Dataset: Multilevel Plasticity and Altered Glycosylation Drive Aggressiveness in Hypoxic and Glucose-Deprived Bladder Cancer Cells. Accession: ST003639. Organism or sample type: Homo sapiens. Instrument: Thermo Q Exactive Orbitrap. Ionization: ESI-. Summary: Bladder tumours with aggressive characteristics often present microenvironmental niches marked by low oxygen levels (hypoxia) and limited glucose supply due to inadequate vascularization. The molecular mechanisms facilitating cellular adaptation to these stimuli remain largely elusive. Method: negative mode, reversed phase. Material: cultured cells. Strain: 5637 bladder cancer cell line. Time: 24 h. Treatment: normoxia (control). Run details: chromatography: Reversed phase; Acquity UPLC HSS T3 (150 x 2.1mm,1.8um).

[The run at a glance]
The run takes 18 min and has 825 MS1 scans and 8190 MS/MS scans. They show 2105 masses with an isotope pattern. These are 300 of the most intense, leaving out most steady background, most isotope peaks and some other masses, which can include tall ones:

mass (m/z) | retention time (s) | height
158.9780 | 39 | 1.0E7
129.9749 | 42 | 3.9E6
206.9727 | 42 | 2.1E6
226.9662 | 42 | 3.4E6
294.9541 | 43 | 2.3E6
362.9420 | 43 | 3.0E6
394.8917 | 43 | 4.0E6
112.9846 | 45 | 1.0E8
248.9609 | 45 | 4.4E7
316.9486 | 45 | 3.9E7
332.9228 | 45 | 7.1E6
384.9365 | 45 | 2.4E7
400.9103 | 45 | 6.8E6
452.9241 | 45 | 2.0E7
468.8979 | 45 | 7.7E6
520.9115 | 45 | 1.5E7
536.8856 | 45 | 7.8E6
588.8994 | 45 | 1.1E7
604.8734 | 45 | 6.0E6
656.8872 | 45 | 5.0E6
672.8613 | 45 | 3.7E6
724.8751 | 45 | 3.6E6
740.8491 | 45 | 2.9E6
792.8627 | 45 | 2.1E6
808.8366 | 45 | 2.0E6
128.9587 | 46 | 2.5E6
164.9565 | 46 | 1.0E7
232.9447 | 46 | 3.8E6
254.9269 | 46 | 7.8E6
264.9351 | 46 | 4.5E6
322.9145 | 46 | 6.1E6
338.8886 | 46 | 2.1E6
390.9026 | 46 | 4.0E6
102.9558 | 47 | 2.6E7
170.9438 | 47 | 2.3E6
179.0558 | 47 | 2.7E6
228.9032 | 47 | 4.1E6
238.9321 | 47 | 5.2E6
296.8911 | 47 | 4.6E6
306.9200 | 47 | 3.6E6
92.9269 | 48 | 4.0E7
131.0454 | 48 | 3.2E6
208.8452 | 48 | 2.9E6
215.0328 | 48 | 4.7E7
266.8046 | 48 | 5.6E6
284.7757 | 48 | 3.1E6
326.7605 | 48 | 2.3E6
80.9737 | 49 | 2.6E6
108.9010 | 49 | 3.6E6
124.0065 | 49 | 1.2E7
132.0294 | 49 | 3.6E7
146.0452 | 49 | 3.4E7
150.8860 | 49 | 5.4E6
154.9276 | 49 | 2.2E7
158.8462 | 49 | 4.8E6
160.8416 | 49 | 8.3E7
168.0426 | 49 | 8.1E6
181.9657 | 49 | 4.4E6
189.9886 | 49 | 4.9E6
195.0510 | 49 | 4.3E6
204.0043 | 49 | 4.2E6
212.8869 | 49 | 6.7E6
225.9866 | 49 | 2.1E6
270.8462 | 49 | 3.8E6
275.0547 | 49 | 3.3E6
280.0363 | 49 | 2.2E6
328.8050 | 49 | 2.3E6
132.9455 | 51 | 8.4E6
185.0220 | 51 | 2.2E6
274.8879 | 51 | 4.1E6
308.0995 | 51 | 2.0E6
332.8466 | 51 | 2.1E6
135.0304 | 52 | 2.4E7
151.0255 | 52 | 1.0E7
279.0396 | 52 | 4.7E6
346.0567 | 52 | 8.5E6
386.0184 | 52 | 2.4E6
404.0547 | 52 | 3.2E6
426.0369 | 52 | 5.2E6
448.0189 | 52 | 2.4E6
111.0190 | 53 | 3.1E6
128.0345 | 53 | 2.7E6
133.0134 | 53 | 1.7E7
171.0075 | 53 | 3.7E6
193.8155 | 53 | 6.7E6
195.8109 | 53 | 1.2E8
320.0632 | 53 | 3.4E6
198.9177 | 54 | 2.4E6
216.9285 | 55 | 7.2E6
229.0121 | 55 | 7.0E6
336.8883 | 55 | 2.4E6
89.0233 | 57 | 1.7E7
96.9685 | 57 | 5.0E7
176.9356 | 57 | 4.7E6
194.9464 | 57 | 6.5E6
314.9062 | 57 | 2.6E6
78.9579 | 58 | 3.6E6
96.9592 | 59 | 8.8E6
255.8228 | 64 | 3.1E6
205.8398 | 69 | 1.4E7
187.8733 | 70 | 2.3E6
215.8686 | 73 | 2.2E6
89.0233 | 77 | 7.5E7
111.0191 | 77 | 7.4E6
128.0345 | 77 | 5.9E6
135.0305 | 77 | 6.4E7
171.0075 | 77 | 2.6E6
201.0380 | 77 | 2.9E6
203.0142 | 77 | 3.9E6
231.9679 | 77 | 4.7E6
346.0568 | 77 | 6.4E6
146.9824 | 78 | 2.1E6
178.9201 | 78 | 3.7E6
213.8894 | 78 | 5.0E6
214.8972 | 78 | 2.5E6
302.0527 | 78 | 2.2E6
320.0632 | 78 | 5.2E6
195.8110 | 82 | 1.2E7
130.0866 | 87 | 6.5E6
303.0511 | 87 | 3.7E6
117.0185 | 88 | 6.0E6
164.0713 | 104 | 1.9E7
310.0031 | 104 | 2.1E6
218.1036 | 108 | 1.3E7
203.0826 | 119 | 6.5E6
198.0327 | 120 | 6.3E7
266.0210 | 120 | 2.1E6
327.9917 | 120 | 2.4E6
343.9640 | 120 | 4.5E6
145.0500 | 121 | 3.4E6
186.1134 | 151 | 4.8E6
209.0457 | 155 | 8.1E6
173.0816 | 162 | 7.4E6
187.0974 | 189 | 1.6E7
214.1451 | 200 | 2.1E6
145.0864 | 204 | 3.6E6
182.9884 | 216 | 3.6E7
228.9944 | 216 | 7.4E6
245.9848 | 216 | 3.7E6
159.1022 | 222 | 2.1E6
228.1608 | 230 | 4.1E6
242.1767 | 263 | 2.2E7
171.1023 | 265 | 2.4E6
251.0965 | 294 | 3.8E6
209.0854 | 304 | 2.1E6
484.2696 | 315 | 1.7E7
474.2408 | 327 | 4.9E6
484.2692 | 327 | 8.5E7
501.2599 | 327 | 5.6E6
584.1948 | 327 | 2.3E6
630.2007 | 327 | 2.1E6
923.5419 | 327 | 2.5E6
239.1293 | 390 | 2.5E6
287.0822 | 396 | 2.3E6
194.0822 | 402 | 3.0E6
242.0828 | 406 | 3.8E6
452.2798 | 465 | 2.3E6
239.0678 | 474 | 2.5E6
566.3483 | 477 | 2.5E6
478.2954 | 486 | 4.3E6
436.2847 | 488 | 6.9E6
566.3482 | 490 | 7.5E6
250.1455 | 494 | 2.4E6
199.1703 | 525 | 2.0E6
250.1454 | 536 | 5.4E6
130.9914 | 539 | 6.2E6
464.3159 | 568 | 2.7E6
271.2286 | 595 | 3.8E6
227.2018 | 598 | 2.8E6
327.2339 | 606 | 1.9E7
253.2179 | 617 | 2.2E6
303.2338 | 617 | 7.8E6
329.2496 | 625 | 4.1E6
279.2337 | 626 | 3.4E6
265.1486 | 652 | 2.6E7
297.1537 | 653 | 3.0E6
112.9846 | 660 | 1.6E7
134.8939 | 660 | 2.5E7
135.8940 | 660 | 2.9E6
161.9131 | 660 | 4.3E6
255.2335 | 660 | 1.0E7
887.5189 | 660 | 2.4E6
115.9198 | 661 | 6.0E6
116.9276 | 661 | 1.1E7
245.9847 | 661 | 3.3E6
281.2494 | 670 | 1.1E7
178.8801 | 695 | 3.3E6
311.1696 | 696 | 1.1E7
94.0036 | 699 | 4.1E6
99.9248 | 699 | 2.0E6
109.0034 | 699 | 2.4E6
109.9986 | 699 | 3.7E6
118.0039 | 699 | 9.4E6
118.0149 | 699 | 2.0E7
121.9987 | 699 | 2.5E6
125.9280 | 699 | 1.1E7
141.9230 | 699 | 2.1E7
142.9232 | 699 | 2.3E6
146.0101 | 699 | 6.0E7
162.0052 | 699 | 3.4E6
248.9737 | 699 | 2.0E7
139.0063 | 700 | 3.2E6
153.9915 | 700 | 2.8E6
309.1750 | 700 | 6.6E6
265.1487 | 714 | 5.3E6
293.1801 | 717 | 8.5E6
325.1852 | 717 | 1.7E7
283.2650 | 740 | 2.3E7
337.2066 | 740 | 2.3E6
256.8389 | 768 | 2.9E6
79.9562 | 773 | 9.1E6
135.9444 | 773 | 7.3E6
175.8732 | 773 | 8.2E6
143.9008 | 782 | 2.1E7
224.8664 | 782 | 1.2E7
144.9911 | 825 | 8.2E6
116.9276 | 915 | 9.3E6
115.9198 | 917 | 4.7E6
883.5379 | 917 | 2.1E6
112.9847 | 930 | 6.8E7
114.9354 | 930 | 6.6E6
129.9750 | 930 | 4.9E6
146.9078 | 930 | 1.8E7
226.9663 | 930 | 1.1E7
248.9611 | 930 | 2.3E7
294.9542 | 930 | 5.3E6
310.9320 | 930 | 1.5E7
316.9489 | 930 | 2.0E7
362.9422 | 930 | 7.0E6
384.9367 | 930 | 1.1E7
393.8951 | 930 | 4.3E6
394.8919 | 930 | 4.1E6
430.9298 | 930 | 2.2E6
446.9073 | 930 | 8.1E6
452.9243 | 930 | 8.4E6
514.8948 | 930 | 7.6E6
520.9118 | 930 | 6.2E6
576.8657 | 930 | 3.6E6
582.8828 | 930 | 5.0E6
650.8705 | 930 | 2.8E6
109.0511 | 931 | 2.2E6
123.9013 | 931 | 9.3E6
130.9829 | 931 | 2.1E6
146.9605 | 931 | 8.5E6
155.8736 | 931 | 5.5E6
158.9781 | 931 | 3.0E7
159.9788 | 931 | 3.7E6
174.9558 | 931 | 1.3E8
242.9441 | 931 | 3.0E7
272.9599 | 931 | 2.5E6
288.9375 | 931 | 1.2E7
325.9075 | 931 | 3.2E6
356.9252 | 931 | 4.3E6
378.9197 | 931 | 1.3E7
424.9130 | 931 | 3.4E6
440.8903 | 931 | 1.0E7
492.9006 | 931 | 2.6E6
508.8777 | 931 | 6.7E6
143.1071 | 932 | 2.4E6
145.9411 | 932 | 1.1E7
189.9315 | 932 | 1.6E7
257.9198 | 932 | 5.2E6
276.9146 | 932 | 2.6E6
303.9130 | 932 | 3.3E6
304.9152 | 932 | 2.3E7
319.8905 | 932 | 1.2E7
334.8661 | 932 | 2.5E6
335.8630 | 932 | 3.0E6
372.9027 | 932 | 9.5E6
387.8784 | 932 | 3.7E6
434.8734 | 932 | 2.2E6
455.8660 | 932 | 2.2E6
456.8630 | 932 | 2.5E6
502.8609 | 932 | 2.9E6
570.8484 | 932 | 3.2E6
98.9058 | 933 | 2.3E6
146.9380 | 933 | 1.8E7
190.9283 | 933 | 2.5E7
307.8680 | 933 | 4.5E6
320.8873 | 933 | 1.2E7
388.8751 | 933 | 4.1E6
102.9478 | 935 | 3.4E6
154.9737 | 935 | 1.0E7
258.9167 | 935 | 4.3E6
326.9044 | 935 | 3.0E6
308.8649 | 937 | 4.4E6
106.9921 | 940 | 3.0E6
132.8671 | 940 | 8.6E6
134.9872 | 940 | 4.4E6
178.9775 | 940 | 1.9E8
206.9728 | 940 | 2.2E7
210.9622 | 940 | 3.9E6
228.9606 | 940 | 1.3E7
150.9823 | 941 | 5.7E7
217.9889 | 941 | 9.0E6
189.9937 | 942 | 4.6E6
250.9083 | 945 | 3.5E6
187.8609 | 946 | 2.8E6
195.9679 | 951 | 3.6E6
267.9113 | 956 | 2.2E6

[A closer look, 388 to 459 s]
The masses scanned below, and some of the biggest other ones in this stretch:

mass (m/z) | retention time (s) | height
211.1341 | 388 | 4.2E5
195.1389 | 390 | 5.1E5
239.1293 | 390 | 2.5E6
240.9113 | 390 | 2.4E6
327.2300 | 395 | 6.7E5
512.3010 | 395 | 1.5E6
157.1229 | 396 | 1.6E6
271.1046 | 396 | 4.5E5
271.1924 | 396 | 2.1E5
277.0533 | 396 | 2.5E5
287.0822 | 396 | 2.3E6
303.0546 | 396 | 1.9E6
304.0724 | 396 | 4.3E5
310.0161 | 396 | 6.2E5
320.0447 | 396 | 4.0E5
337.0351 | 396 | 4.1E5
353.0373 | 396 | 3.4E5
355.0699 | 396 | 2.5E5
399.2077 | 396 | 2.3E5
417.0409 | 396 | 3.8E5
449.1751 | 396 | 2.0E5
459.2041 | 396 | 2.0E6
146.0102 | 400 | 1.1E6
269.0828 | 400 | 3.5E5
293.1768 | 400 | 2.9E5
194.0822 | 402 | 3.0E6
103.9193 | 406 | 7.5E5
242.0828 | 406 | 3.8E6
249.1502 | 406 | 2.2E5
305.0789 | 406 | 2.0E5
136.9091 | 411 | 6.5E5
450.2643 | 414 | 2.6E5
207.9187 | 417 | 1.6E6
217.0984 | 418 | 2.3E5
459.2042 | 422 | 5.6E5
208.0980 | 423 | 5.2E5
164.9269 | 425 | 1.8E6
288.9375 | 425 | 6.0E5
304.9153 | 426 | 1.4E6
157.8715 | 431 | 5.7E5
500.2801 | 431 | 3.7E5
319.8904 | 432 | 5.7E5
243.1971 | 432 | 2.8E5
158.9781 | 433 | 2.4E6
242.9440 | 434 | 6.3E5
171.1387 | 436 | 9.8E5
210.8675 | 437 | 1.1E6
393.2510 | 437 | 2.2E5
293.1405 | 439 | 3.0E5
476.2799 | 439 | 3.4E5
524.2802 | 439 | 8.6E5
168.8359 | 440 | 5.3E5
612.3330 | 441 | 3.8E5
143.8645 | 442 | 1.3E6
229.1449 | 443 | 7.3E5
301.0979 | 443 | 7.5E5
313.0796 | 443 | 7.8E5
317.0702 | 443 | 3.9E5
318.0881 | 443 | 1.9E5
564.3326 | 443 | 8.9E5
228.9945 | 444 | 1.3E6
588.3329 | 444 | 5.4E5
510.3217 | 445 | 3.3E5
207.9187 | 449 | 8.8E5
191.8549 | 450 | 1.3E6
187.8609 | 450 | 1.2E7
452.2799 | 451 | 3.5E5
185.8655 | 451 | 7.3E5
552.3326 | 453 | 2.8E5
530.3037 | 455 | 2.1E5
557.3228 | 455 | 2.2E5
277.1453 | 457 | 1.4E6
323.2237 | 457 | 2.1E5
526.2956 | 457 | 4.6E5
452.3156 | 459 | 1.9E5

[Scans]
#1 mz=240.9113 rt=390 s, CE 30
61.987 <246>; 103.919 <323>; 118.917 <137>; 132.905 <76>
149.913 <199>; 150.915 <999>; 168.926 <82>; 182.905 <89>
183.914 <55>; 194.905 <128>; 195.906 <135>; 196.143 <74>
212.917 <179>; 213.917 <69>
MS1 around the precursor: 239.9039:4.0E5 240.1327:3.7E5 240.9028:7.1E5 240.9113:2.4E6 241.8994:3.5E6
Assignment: Reads as inorganic or metal-containing ion. Confidence 0.80.

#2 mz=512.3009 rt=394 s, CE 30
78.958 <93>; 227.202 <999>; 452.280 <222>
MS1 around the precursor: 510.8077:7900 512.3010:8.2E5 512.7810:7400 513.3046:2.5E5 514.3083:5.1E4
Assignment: lysophosphatidylcholine; LPC 14:0; C22H46NO7P; [M+HCOO]-.
Peak assignments: 227.202 C14H27O2- | 452.280 C21H43NO7P- loss of C2H4O2

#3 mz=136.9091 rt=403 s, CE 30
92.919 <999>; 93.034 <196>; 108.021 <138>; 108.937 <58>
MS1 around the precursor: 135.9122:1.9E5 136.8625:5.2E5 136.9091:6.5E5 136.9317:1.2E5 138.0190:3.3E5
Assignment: Neutral losses: CO2 to 92.919. The spectrum may be mixed.

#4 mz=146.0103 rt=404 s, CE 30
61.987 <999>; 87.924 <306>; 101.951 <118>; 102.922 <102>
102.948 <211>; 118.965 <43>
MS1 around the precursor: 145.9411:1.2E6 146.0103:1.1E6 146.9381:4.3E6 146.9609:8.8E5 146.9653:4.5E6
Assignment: Reads as inorganic or metal-containing ion. Confidence 0.80. The spectrum may be mixed.

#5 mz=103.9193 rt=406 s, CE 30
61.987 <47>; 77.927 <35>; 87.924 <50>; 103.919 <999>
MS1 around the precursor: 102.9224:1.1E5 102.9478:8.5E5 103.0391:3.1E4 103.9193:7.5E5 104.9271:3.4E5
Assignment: Reads as inorganic or metal-containing ion. Confidence 0.80.

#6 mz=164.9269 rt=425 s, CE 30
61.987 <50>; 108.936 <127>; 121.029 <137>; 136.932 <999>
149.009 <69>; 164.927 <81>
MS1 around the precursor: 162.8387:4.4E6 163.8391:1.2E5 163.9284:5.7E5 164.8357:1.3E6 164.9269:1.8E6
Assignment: Reads as inorganic or metal-containing ion. Confidence 0.80.

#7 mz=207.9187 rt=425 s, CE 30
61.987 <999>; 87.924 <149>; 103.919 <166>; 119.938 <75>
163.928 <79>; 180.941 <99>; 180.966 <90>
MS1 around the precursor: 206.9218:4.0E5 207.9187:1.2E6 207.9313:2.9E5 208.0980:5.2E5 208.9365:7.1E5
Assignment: Reads as inorganic or metal-containing ion. Confidence 0.80.

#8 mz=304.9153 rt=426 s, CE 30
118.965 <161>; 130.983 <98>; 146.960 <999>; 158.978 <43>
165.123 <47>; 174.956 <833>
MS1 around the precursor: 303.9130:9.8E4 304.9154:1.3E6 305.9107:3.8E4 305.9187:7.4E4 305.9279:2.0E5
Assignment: Reads as inorganic or metal-containing ion. Confidence 0.80.

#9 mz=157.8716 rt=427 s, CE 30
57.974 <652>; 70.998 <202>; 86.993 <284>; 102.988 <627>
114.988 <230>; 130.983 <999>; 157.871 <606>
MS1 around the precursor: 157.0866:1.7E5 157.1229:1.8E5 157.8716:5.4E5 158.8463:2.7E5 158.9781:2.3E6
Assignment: Reads as inorganic or metal-containing ion. Confidence 0.80.

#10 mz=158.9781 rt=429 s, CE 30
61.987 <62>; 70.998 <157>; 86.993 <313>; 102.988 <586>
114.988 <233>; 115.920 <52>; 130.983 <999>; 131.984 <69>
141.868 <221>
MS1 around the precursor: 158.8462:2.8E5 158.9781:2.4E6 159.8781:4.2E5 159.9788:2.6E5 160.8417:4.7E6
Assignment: Neutral losses: CO to 130.983, CO2 to 114.988.

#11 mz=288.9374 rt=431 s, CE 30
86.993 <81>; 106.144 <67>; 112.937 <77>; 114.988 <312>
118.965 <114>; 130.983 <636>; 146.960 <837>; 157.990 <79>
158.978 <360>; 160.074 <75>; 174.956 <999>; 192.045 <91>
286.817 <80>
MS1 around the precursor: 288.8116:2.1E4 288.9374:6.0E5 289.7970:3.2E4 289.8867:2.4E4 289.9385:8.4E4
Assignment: Reads as inorganic or metal-containing ion. Confidence 0.80.

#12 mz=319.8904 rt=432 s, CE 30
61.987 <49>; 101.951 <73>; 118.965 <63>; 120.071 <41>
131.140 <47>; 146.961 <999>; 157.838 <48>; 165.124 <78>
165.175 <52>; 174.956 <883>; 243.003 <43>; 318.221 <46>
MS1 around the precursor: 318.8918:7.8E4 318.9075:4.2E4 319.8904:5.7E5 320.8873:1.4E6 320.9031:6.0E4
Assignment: Reads as inorganic or metal-containing ion. Confidence 0.80.

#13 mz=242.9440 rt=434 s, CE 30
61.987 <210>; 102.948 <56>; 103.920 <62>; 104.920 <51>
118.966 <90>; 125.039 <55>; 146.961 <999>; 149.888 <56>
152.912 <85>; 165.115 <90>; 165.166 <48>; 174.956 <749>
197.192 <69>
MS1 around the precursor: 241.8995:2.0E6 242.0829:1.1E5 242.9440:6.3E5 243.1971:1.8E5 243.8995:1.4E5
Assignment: Reads as inorganic or metal-containing ion. This scan alone may not settle the call. Confidence 0.78.

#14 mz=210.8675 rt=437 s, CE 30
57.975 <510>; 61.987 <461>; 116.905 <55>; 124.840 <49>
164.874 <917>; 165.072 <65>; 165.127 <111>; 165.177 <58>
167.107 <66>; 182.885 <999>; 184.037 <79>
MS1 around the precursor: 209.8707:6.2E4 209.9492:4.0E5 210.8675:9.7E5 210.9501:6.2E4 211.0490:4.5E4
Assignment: Reads as inorganic or metal-containing ion. Confidence 0.80.

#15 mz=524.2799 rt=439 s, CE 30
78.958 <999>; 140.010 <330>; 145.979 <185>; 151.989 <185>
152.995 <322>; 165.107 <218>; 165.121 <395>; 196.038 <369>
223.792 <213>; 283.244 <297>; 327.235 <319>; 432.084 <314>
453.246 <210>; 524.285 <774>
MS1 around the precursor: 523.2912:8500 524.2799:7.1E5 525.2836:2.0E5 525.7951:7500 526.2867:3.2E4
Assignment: lysophosphatidylethanolamine; LPE 22:6; C27H44NO7P; [M-H]-.
Peak assignments: 196.038 C5H11NO5P- | 283.244 C21H31- | 327.235 C22H31O2- | 453.246 C27H36NO3P-• | 524.285 C27H43NO7P- (precursor)

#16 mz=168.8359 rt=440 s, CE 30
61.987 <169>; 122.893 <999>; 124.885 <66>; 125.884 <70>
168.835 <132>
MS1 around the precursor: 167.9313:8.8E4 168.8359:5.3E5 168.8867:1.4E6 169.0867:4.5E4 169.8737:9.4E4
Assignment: Reads as inorganic or metal-containing ion. Confidence 0.80. The spectrum may be mixed.

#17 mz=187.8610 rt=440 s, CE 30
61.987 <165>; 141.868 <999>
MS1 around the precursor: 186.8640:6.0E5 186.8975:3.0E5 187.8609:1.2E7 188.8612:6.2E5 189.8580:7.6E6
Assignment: Reads as inorganic or metal-containing ion. Confidence 0.80.

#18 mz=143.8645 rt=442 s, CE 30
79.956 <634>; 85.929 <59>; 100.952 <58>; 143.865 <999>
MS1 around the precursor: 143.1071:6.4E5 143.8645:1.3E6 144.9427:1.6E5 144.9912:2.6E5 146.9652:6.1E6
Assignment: Reads as inorganic or metal-containing ion. Confidence 0.80.

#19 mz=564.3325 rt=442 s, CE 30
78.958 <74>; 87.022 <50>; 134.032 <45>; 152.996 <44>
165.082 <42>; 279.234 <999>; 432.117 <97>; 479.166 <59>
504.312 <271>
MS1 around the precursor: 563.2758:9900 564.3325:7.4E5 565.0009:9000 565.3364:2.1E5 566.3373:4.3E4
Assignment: [M+HCOO]- of LPC 18:2, C26H50NO7P (rule-based lipid annotation).
Peak assignments: 152.996 C3H6O5P- | 279.234 C18H31O2- | 504.312 C25H47NO7P- loss of C2H4O2

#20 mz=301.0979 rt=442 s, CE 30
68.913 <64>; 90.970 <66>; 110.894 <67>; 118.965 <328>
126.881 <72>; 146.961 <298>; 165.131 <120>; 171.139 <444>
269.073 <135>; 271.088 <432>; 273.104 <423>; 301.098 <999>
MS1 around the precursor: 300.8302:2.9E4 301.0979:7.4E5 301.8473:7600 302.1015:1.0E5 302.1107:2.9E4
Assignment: Neutral losses: CO to 273.104, CH2O to 271.088, CH4O to 269.073.

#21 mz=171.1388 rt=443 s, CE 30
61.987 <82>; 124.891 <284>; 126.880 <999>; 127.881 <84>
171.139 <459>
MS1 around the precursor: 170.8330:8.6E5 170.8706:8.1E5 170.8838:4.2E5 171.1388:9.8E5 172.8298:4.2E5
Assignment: Likely formula C10H20O2 ([M-H]-, ion C10H19O2-). Much of the strong signal is not assigned to this ion. The spectrum may be mixed.

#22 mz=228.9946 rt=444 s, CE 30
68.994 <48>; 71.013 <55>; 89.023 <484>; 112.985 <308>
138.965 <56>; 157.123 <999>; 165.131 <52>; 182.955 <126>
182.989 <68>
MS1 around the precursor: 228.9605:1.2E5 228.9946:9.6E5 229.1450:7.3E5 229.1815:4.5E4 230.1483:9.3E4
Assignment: Composition C4H3F6O4-; not identified further. This scan alone may not settle the call. Much of the strong signal is not assigned to this ion.

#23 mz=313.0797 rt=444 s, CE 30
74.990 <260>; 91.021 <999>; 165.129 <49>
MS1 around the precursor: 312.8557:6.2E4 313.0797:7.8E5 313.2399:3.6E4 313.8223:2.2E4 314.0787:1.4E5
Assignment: Tentative formulas, best first: C12H17N4O2S2- 0.10.

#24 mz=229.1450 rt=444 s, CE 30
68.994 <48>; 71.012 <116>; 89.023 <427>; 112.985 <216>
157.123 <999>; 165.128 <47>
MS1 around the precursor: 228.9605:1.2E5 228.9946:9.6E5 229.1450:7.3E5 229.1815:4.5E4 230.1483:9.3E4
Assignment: Composition C12H21O4-; not identified further. This scan alone may not settle the call. The spectrum may be mixed.

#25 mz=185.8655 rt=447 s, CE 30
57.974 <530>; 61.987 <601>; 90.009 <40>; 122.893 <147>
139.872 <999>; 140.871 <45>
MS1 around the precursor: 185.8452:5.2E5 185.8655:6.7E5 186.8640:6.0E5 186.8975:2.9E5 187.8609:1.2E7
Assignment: Reads as inorganic or metal-containing ion. Confidence 0.80. The spectrum may be mixed.

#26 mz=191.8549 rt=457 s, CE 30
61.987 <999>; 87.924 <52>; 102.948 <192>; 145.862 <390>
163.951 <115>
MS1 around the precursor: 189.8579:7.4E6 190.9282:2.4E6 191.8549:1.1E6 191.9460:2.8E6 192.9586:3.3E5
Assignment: Reads as inorganic or metal-containing ion. Confidence 0.80. The spectrum may be mixed.

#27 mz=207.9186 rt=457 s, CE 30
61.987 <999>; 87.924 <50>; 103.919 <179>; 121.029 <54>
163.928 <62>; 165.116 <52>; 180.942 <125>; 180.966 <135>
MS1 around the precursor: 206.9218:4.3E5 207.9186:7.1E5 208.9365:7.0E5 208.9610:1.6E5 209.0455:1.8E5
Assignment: Reads as inorganic or metal-containing ion. Confidence 0.80.

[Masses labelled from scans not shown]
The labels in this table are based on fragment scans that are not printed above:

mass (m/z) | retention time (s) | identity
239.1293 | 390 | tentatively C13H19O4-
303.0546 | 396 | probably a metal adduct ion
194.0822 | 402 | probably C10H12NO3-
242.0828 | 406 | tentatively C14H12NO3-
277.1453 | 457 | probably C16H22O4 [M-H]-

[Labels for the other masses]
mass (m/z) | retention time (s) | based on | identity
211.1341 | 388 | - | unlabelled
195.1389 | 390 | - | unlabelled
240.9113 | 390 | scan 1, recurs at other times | probably an inorganic or metal-containing ion (perhaps background, or a peak's tail)
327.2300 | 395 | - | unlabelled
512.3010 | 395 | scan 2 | LPC 14:0, C22H46NO7P [M+HCOO]-
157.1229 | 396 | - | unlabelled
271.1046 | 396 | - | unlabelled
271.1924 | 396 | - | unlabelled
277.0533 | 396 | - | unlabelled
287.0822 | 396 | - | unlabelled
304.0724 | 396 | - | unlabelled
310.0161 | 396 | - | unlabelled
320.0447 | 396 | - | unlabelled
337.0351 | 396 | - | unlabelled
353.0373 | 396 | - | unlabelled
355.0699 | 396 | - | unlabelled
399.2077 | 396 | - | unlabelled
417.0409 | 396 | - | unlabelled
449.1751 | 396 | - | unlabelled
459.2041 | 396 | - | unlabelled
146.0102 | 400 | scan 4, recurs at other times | probably an inorganic or metal-containing ion (perhaps background, or a peak's tail)
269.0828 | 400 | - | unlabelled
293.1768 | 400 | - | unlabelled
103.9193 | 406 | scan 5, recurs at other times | probably an inorganic or metal-containing ion (perhaps background, or a peak's tail)
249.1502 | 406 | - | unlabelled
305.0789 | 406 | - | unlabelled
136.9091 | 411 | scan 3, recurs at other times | unlabelled (perhaps background, or a peak's tail)
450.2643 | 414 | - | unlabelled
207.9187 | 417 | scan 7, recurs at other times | probably an inorganic or metal-containing ion (perhaps background, or a peak's tail)
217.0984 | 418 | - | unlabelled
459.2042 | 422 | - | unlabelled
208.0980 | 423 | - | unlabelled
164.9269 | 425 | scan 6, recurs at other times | probably an inorganic or metal-containing ion (perhaps background, or a peak's tail)
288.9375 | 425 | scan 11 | probably an inorganic or metal-containing ion
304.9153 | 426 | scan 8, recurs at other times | probably an inorganic or metal-containing ion (perhaps background, or a peak's tail)
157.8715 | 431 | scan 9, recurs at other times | probably an inorganic or metal-containing ion (perhaps background, or a peak's tail)
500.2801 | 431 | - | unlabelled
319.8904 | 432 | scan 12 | probably an inorganic or metal-containing ion
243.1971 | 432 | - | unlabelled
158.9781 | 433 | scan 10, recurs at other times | unlabelled (perhaps background, or a peak's tail)
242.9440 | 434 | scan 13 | probably an inorganic or metal-containing ion
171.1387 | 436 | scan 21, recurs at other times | probably C10H20O2 [M-H]- (the spectrum may be mixed) (perhaps background, or a peak's tail)
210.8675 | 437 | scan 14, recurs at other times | probably an inorganic or metal-containing ion (perhaps background, or a peak's tail)
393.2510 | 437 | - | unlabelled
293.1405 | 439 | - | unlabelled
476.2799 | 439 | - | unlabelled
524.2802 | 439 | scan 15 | LPE 22:6, C27H44NO7P [M-H]-
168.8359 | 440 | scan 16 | probably an inorganic or metal-containing ion
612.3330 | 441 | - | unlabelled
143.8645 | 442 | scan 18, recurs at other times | probably an inorganic or metal-containing ion (perhaps background, or a peak's tail)
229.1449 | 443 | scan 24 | probably C12H21O4- (the spectrum may be mixed)
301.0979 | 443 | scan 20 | unlabelled
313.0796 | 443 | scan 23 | unlabelled
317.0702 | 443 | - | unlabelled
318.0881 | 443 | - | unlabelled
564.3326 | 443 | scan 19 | LPC 18:2, C26H50NO7P [M+HCOO]-
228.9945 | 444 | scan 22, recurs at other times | probably C4H3F6O4- (the spectrum may be mixed) (perhaps background, or a peak's tail)
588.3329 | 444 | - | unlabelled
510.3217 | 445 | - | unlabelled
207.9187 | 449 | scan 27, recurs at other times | probably an inorganic or metal-containing ion (perhaps background, or a peak's tail)
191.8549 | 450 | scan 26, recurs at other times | probably an inorganic or metal-containing ion (perhaps background, or a peak's tail)
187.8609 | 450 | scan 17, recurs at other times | probably an inorganic or metal-containing ion (perhaps background, or a peak's tail)
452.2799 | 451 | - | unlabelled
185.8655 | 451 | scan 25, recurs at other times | probably an inorganic or metal-containing ion (perhaps background, or a peak's tail)
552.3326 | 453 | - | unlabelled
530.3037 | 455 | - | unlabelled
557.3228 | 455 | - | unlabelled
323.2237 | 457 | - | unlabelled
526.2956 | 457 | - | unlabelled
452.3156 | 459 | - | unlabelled